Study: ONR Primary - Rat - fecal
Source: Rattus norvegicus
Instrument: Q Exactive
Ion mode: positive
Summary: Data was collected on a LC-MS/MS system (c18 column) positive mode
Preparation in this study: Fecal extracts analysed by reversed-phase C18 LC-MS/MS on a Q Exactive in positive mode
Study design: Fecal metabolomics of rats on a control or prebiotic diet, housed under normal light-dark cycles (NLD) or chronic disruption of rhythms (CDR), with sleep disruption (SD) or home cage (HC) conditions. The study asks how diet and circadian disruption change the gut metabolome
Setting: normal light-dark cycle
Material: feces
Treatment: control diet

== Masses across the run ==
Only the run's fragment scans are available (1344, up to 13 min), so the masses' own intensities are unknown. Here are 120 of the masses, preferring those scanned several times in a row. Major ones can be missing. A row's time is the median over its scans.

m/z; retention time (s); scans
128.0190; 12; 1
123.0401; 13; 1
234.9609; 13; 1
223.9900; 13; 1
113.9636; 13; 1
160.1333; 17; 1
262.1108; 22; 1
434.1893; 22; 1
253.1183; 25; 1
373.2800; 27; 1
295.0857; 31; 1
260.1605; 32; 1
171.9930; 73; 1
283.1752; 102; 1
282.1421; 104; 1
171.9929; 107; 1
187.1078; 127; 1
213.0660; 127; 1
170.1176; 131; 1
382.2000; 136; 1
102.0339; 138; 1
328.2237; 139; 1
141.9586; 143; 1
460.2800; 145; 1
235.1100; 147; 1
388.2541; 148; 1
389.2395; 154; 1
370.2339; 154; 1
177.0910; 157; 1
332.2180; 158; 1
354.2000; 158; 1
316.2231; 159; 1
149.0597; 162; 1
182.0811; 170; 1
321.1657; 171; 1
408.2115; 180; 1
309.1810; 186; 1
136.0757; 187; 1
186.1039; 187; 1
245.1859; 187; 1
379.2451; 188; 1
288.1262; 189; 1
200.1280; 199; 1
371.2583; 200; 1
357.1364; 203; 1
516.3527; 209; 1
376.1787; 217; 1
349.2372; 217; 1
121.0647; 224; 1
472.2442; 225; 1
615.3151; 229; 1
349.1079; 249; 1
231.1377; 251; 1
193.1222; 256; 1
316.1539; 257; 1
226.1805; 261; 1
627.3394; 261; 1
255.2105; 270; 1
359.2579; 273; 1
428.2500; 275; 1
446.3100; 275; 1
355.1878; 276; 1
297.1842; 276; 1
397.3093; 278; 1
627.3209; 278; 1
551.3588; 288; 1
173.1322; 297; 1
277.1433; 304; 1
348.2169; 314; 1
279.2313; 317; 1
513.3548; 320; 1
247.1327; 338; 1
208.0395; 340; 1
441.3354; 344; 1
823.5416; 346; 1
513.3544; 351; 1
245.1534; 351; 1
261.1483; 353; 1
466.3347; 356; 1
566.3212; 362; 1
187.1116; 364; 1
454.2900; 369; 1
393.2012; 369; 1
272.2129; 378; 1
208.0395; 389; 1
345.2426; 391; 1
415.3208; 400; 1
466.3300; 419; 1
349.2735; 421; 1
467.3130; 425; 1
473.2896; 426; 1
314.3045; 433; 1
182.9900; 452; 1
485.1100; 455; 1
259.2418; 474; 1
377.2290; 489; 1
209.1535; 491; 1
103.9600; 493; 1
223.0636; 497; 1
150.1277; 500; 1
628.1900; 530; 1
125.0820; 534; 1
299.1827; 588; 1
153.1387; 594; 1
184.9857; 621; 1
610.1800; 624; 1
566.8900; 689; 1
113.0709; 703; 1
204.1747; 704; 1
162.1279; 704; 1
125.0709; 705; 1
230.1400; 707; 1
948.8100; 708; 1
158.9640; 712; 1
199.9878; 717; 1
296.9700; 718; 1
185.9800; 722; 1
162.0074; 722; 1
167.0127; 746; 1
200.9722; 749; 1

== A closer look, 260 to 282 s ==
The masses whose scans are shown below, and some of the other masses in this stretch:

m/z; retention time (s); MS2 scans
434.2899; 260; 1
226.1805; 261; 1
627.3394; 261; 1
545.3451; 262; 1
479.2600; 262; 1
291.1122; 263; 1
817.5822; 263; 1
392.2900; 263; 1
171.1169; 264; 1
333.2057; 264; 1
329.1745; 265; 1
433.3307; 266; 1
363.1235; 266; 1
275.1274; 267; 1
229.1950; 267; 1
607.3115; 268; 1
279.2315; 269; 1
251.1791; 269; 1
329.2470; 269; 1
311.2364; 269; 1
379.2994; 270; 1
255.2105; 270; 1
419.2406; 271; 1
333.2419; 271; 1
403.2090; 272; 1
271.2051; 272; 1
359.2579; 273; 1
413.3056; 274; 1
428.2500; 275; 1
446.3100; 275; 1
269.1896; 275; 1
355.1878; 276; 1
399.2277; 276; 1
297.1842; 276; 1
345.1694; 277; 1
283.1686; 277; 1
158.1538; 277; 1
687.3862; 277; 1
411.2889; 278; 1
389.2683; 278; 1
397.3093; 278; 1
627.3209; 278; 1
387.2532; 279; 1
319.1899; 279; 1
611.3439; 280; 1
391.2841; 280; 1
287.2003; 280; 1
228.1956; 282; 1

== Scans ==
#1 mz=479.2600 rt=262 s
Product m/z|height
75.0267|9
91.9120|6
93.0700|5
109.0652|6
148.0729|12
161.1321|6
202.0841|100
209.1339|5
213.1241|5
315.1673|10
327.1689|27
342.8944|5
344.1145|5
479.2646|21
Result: Low-mass fragments fit 161.1321 C12H17+, 109.0652 C7H9O+, 93.0700 C7H9+.

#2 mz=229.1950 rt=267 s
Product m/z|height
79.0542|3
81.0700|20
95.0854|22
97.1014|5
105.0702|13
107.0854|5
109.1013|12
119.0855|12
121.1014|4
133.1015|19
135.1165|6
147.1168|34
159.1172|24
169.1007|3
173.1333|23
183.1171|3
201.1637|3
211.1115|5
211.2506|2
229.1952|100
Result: Ion formula C17H25+; adduct and structure open.
Assigned peaks:
79.0542: C6H7+
81.0700: C6H9+
95.0854: C7H11+
97.1014: C7H13+
105.0702: C8H9+
107.0854: C8H11+
109.1013: C8H13+
119.0855: C9H11+
121.1014: C9H13+
133.1015: C10H13+
135.1165: C10H15+
147.1168: C11H15+
159.1172: C12H15+
173.1333: C13H17+
201.1637: C15H21+
229.1952: precursor

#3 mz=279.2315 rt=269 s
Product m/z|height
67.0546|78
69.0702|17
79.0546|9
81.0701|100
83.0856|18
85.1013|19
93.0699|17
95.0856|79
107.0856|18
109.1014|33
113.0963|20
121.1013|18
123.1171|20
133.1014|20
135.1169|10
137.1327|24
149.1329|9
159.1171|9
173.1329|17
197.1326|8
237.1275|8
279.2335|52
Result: Ion formula C18H31O2+; adduct and structure open. Likely class: Fatty Acyls.
Assigned peaks:
67.0546: C5H7+
69.0702: C5H9+
79.0546: C6H7+
81.0701: C6H9+
83.0856: C6H11+
85.1013: C6H13+
93.0699: C7H9+
95.0856: C7H11+
107.0856: C8H11+
109.1014: C8H13+
113.0963: C7H13O+
121.1013: C9H13+
123.1171: C9H15+
133.1014: C10H13+
135.1169: C10H15+
137.1327: C10H17+
149.1329: C11H17+
279.2335: precursor

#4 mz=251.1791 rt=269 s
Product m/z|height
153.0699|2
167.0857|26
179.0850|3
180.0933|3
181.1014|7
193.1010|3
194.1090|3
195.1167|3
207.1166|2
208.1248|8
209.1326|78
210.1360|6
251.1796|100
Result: Ion formula C19H23+; adduct and structure open.
Assigned peaks:
167.0857: C13H11+
181.1014: C14H13+
193.1010: C15H13+
195.1167: C15H15+
208.1248: C16H16+•
209.1326: C16H17+
251.1796: precursor

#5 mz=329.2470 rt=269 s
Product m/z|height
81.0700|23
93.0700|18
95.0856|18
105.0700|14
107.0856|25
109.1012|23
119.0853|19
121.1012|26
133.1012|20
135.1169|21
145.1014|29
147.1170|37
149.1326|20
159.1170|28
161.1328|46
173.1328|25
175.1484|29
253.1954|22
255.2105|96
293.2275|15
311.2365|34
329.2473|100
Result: Ion formula C22H33O2+; adduct and structure open. Likely class: Steroids and steroid derivatives.
Assigned peaks:
81.0700: C6H9+
93.0700: C7H9+
95.0856: C7H11+
105.0700: C8H9+
107.0856: C8H11+
109.1012: C8H13+
119.0853: C9H11+
121.1012: C9H13+
133.1012: C10H13+
135.1169: C10H15+
145.1014: C11H13+
147.1170: C11H15+
149.1326: C11H17+
159.1170: C12H15+
161.1328: C12H17+
173.1328: C13H17+
175.1484: C13H19+
253.1954: C19H25+
255.2105: C19H27+
293.2275: C22H29+
311.2365: C22H31O+
329.2473: precursor

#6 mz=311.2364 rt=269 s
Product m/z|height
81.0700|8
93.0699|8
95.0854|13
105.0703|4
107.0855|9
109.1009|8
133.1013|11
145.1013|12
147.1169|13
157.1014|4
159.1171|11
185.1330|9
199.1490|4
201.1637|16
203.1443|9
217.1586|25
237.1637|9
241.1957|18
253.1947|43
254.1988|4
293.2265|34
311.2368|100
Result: Ion formula C22H31O+; adduct and structure open.
Assigned peaks:
81.0700: C6H9+
93.0699: C7H9+
95.0854: C7H11+
105.0703: C8H9+
107.0855: C8H11+
109.1009: C8H13+
133.1013: C10H13+
145.1013: C11H13+
147.1169: C11H15+
157.1014: C12H13+
159.1171: C12H15+
185.1330: C14H17+
199.1490: C15H19+
201.1637: C15H21+
217.1586: C15H21O+
237.1637: C18H21+
241.1957: C18H25+
253.1947: C19H25+
293.2265: C22H29+
311.2368: precursor

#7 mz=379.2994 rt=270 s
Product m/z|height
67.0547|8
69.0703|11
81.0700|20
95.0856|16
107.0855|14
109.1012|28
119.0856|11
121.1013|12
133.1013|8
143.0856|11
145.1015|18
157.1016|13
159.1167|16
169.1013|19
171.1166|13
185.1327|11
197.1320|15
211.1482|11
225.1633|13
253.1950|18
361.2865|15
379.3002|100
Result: Ion formula C27H39O+; adduct and structure open.
Assigned peaks:
67.0547: C5H7+
69.0703: C5H9+
81.0700: C6H9+
95.0856: C7H11+
107.0855: C8H11+
109.1012: C8H13+
119.0856: C9H11+
121.1013: C9H13+
133.1013: C10H13+
143.0856: C11H11+
145.1015: C11H13+
157.1016: C12H13+
159.1167: C12H15+
169.1013: C13H13+
171.1166: C13H15+
185.1327: C14H17+
197.1320: C15H17+
211.1482: C16H19+
225.1633: C17H21+
253.1950: C19H25+
379.3002: precursor

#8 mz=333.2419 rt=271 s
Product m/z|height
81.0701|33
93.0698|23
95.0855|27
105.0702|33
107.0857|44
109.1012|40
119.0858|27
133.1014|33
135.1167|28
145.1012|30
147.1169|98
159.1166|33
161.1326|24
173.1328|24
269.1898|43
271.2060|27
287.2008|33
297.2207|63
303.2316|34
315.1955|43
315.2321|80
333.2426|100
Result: Ion C21H33O3+, likely [M+H]+ of C21H32O3; structure open.
Candidates for C21H32O3 [M+H]+, with the chance of each:
Alfaxalone, CC(=O)C1CCC2C3CCC4CC(O)CCC4(C)C3C(=O)CC12C (0.24)
CC(=O)C1CCC2C3CCC4CCC(O)CC4(C)C3C(=O)CC12C (0.06)
CC(=O)C1CCC2C3CCC4CCCC(O)C4(C)C3C(=O)CC12C (0.05)
CC(=O)C1CCC2C3CCC4CC(O)C(=O)CC4(C)C3CCC12C (0.05)
CC(=O)C1CCC2(C)C(CCC3C4CCC(=O)OC4(C)CCC32)C1 (in silico) (0.03)
something else (0.57)
Assigned peaks:
81.0701: C6H9+
93.0698: C7H9+
95.0855: C7H11+
105.0702: C8H9+
107.0857: C8H11+
109.1012: C8H13+
119.0858: C9H11+
133.1014: C10H13+
135.1167: C10H15+
145.1012: C11H13+
147.1169: C11H15+
159.1166: C12H15+
161.1326: C12H17+
173.1328: C13H17+
269.1898: C19H25O+
271.2060: C19H27O+
287.2008: C19H27O2+
297.2207: C21H29O+
303.2316: C20H31O2+
315.2321: C21H31O2+
333.2426: precursor

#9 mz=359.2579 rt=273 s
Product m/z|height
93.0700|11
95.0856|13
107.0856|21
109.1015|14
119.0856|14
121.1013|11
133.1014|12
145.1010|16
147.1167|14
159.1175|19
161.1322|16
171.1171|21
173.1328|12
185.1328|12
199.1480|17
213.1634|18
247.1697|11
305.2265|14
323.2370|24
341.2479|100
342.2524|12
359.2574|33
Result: Ion formula C23H35O3+; adduct and structure open. Likely class: Steroids and steroid derivatives.
Assigned peaks:
93.0700: C7H9+
95.0856: C7H11+
107.0856: C8H11+
109.1015: C8H13+
119.0856: C9H11+
121.1013: C9H13+
133.1014: C10H13+
145.1010: C11H13+
147.1167: C11H15+
159.1175: C12H15+
161.1322: C12H17+
171.1171: C13H15+
173.1328: C13H17+
185.1328: C14H17+
199.1480: C15H19+
213.1634: C16H21+
247.1697: C16H23O2+
305.2265: C23H29+
323.2370: C23H31O+
341.2479: C23H33O2+
359.2574: precursor

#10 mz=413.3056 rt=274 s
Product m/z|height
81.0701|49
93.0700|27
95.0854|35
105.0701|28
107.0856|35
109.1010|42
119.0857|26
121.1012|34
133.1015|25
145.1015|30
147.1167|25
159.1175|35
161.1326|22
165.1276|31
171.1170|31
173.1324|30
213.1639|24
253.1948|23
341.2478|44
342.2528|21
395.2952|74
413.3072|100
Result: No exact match. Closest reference: 9-acetyl-17-hydroxy-10,14-dimethyl-20-oxahexacyclo[11.9.0.0<2,10>.0<4,9>.0<14, 19>.0<19,21>]docosane, CC(=O)C12CCCCC1CC1C3CC4OC45CC(O)CCC5(C)C3CCC12C ([M+H-H2O]+ 369.2788), shifted by +44.0262 (+C2H4O). That gives C27H41O3+. The link is tentative.
Assigned peaks:
81.0701: C6H9+
93.0700: C7H9+
95.0854: C7H11+
105.0701: C8H9+
107.0856: C8H11+
109.1010: C8H13+
119.0857: C9H11+
121.1012: C9H13+
133.1015: C10H13+
145.1015: C11H13+
147.1167: C11H15+
159.1175: C12H15+
161.1326: C12H17+
165.1276: C11H17O+
171.1170: C13H15+
173.1324: C13H17+
213.1639: C16H21+
395.2952: C27H39O2+
413.3072: precursor

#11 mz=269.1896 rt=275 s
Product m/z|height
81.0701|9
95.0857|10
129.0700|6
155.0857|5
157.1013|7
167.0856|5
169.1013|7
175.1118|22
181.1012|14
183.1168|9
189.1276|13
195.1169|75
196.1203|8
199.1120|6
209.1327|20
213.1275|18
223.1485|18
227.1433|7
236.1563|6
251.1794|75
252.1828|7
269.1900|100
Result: Ion formula C19H25O+; adduct and structure open.
Assigned peaks:
81.0701: C6H9+
95.0857: C7H11+
129.0700: C10H9+
155.0857: C12H11+
157.1013: C12H13+
167.0856: C13H11+
169.1013: C13H13+
175.1118: C12H15O+
181.1012: C14H13+
183.1168: C14H15+
189.1276: C13H17O+
195.1169: C15H15+
199.1120: C14H15O+
209.1327: C16H17+
213.1275: C15H17O+
223.1485: C17H19+
227.1433: C16H19O+
251.1794: C19H23+
269.1900: precursor

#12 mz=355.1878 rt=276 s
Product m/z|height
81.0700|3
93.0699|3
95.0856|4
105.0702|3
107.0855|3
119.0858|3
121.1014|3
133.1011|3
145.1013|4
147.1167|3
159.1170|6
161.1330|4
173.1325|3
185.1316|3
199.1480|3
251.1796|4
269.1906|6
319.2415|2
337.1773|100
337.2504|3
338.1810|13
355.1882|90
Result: Ion C20H28NaO4+, likely [M+Na]+ of C20H28O4; structure open. Likely class: Prenol lipids.
Assigned peaks:
159.1170: C12H15+
269.1906: C19H25O+
337.1773: C20H26NaO3+
355.1882: precursor

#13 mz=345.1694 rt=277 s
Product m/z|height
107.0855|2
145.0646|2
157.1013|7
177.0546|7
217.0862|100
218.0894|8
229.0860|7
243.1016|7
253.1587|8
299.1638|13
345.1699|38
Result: Ion formula C20H25O5+; adduct and structure open. Likely class: Prenol lipids.
Assigned peaks:
157.1013: C12H13+
177.0546: C10H9O3+
217.0862: C13H13O3+
229.0860: C14H13O3+
243.1016: C15H15O3+
253.1587: C18H21O+
299.1638: C19H23O3+
345.1699: precursor

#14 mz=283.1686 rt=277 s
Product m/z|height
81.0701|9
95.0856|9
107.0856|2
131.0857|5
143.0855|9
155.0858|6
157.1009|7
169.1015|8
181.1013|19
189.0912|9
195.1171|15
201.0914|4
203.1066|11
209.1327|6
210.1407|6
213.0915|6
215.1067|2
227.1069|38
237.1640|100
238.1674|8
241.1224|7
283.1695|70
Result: Ion formula C19H23O2+; adduct and structure open.
Assigned peaks:
81.0701: C6H9+
95.0856: C7H11+
131.0857: C10H11+
143.0855: C11H11+
155.0858: C12H11+
157.1009: C12H13+
169.1015: C13H13+
181.1013: C14H13+
189.0912: C12H13O2+
195.1171: C15H15+
203.1066: C13H15O2+
209.1327: C16H17+
213.0915: C14H13O2+
227.1069: C15H15O2+
237.1640: C18H21+
241.1224: C16H17O2+
283.1695: precursor

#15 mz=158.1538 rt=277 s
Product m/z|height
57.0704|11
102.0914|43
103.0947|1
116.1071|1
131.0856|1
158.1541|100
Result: Ion C9H20NO+, likely [M+H]+ of C9H19NO; structure open.
Assigned peaks:
57.0704: C4H9+
102.0914: C5H12NO+
158.1541: precursor

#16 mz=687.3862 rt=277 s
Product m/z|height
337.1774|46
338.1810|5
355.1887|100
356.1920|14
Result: Comes out with scan 12, and together they fit one molecule, C20H28O4, as [M+Na]+ there and [2M+Na]+ here. That would make the ion C40H56NaO8+.
Assigned peaks:
337.1774: C20H26NaO3+
355.1887: C20H28NaO4+

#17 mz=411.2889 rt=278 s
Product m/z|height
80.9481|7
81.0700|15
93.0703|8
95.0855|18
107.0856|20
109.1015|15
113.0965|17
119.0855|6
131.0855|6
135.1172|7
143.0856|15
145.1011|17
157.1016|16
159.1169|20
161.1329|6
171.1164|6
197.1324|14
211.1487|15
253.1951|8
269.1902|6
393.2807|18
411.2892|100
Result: Ion formula C27H39O3+; adduct and structure open.
Assigned peaks:
81.0700: C6H9+
93.0703: C7H9+
95.0855: C7H11+
107.0856: C8H11+
109.1015: C8H13+
113.0965: C7H13O+
119.0855: C9H11+
131.0855: C10H11+
135.1172: C10H15+
143.0856: C11H11+
145.1011: C11H13+
157.1016: C12H13+
159.1169: C12H15+
161.1329: C12H17+
171.1164: C13H15+
197.1324: C15H17+
211.1487: C16H19+
253.1951: C19H25+
269.1902: C19H25O+
393.2807: C27H37O2+
411.2892: precursor

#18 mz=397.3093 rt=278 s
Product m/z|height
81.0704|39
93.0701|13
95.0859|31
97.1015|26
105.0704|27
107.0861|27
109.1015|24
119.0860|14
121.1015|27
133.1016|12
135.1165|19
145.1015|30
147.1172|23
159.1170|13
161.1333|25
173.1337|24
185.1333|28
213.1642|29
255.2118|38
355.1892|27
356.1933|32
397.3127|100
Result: Ion formula C27H41O2+; adduct and structure open.
Assigned peaks:
81.0704: C6H9+
93.0701: C7H9+
95.0859: C7H11+
97.1015: C7H13+
105.0704: C8H9+
107.0861: C8H11+
109.1015: C8H13+
119.0860: C9H11+
121.1015: C9H13+
133.1016: C10H13+
135.1165: C10H15+
145.1015: C11H13+
147.1172: C11H15+
159.1170: C12H15+
161.1333: C12H17+
173.1337: C13H17+
185.1333: C14H17+
213.1642: C16H21+
255.2118: C19H27+
397.3127: precursor

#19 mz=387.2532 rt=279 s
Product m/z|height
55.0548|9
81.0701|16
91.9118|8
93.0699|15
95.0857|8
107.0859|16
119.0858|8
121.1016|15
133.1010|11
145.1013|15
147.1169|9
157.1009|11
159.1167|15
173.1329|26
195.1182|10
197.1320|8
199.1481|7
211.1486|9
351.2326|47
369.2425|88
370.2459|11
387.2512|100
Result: Ion C24H35O4+, likely [M+H]+ of C24H34O4; structure open. Likely class: Steroids and steroid derivatives.
Candidates for C24H34O4 [M+H]+, with the chance of each:
Bufalin, CC12CCC(O)CC1CCC1C2CCC2(C)C(c3ccc(=O)oc3)CCC12O (0.48)
3,12-Dioxo-5beta-chol-14-en-24-oic Acid, CC(CCC(=O)O)C1CC=C2C3CCC4CC(=O)CCC4(C)C3CC(=O)C21C (0.08)
1,7-Dioxo-5beta-chol-2-en-24-oic acid, CC(CCC(=O)O)C1CCC2C3C(=O)CC4CC=CC(=O)C4(C)C3CCC12C (0.07)
something else (0.37)
Assigned peaks:
55.0548: C4H7+
81.0701: C6H9+
93.0699: C7H9+
95.0857: C7H11+
107.0859: C8H11+
119.0858: C9H11+
121.1016: C9H13+
133.1010: C10H13+
145.1013: C11H13+
147.1169: C11H15+
157.1009: C12H13+
159.1167: C12H15+
173.1329: C13H17+
197.1320: C15H17+
199.1481: C15H19+
211.1486: C16H19+
351.2326: C24H31O2+
369.2425: C24H33O3+
387.2512: precursor

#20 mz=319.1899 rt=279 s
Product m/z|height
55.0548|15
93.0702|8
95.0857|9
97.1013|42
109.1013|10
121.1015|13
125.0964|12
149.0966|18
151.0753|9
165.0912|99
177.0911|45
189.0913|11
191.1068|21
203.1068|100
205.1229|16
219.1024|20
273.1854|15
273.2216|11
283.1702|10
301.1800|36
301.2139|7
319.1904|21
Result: Ion formula C19H27O4+; adduct and structure open.
Assigned peaks:
55.0548: C4H7+
93.0702: C7H9+
95.0857: C7H11+
97.1013: C7H13+
109.1013: C8H13+
121.1015: C9H13+
125.0964: C8H13O+
149.0966: C10H13O+
151.0753: C9H11O2+
165.0912: C10H13O2+
177.0911: C11H13O2+
189.0913: C12H13O2+
191.1068: C12H15O2+
203.1068: C13H15O2+
205.1229: C13H17O2+
219.1024: C13H15O3+
273.1854: C18H25O2+
283.1702: C19H23O2+
301.1800: C19H25O3+
319.1904: precursor

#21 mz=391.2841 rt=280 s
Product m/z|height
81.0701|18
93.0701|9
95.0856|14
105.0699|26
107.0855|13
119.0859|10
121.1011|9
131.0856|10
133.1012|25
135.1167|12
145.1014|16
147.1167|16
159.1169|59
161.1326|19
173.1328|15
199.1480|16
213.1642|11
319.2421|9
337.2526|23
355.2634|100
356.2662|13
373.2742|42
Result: Ion C24H39O4+, likely [M+H]+ of C24H38O4; structure open. Likely class: Steroids and steroid derivatives.
Candidates for C24H38O4 [M+H]+, with the chance of each:
CC(CCC(=O)O)C1CCC2C3CC(=O)C4CC(O)CCC4(C)C3CCC12C (0.09)
3beta,7beta-Dihydroxychol-5-en-24-oic Acid, CC(CCC(=O)O)C1CCC2C3C(O)C=C4CC(O)CCC4(C)C3CCC12C (0.05)
something else (0.86)
Assigned peaks:
81.0701: C6H9+
93.0701: C7H9+
95.0856: C7H11+
105.0699: C8H9+
107.0855: C8H11+
119.0859: C9H11+
121.1011: C9H13+
131.0856: C10H11+
133.1012: C10H13+
135.1167: C10H15+
145.1014: C11H13+
147.1167: C11H15+
159.1169: C12H15+
161.1326: C12H17+
173.1328: C13H17+
199.1480: C15H19+
213.1642: C16H21+
319.2421: C24H31+
337.2526: C24H33O+
355.2634: C24H35O2+
373.2742: C24H37O3+

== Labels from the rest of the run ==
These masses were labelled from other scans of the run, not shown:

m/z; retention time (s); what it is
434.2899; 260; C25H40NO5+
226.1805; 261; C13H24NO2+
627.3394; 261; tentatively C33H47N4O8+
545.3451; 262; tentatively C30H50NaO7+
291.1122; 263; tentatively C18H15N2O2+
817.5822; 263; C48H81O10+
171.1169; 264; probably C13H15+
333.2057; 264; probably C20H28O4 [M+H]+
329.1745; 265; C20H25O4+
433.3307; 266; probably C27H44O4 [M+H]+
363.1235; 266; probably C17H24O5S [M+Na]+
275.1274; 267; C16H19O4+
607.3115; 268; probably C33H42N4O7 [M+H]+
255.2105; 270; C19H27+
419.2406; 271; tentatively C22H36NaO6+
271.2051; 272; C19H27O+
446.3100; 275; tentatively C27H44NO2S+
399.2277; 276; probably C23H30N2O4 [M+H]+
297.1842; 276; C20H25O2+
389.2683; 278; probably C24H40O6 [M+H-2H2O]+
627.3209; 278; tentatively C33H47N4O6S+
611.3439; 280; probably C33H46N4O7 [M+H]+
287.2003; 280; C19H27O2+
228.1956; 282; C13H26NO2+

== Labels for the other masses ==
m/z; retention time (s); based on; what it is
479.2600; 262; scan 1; no label
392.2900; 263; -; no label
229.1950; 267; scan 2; C17H25+
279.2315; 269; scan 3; C18H31O2+
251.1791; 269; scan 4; C19H23+
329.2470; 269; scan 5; C22H33O2+
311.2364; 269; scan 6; C22H31O+
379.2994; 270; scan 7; C27H39O+
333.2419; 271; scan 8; probably C21H32O3 [M+H]+
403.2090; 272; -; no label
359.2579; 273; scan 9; C23H35O3+
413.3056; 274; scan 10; C27H41O3+
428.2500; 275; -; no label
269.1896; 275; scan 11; C19H25O+
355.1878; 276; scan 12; probably C20H28O4 [M+Na]+
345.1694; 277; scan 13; C20H25O5+
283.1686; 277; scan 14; C19H23O2+
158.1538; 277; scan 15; probably C9H19NO [M+H]+
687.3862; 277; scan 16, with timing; probably [2M+Na]+ of the molecule that gives 355.1878 (C20H28O4)
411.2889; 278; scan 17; C27H39O3+
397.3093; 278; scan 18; C27H41O2+
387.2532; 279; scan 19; probably C24H34O4 [M+H]+
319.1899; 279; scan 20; C19H27O4+
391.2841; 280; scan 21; probably C24H38O4 [M+H]+

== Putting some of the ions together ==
- At 276 s, 2 masses probably come from one molecule, C20H28O4: 355.1878 [M+Na]+ and 687.3862 [2M+Na]+.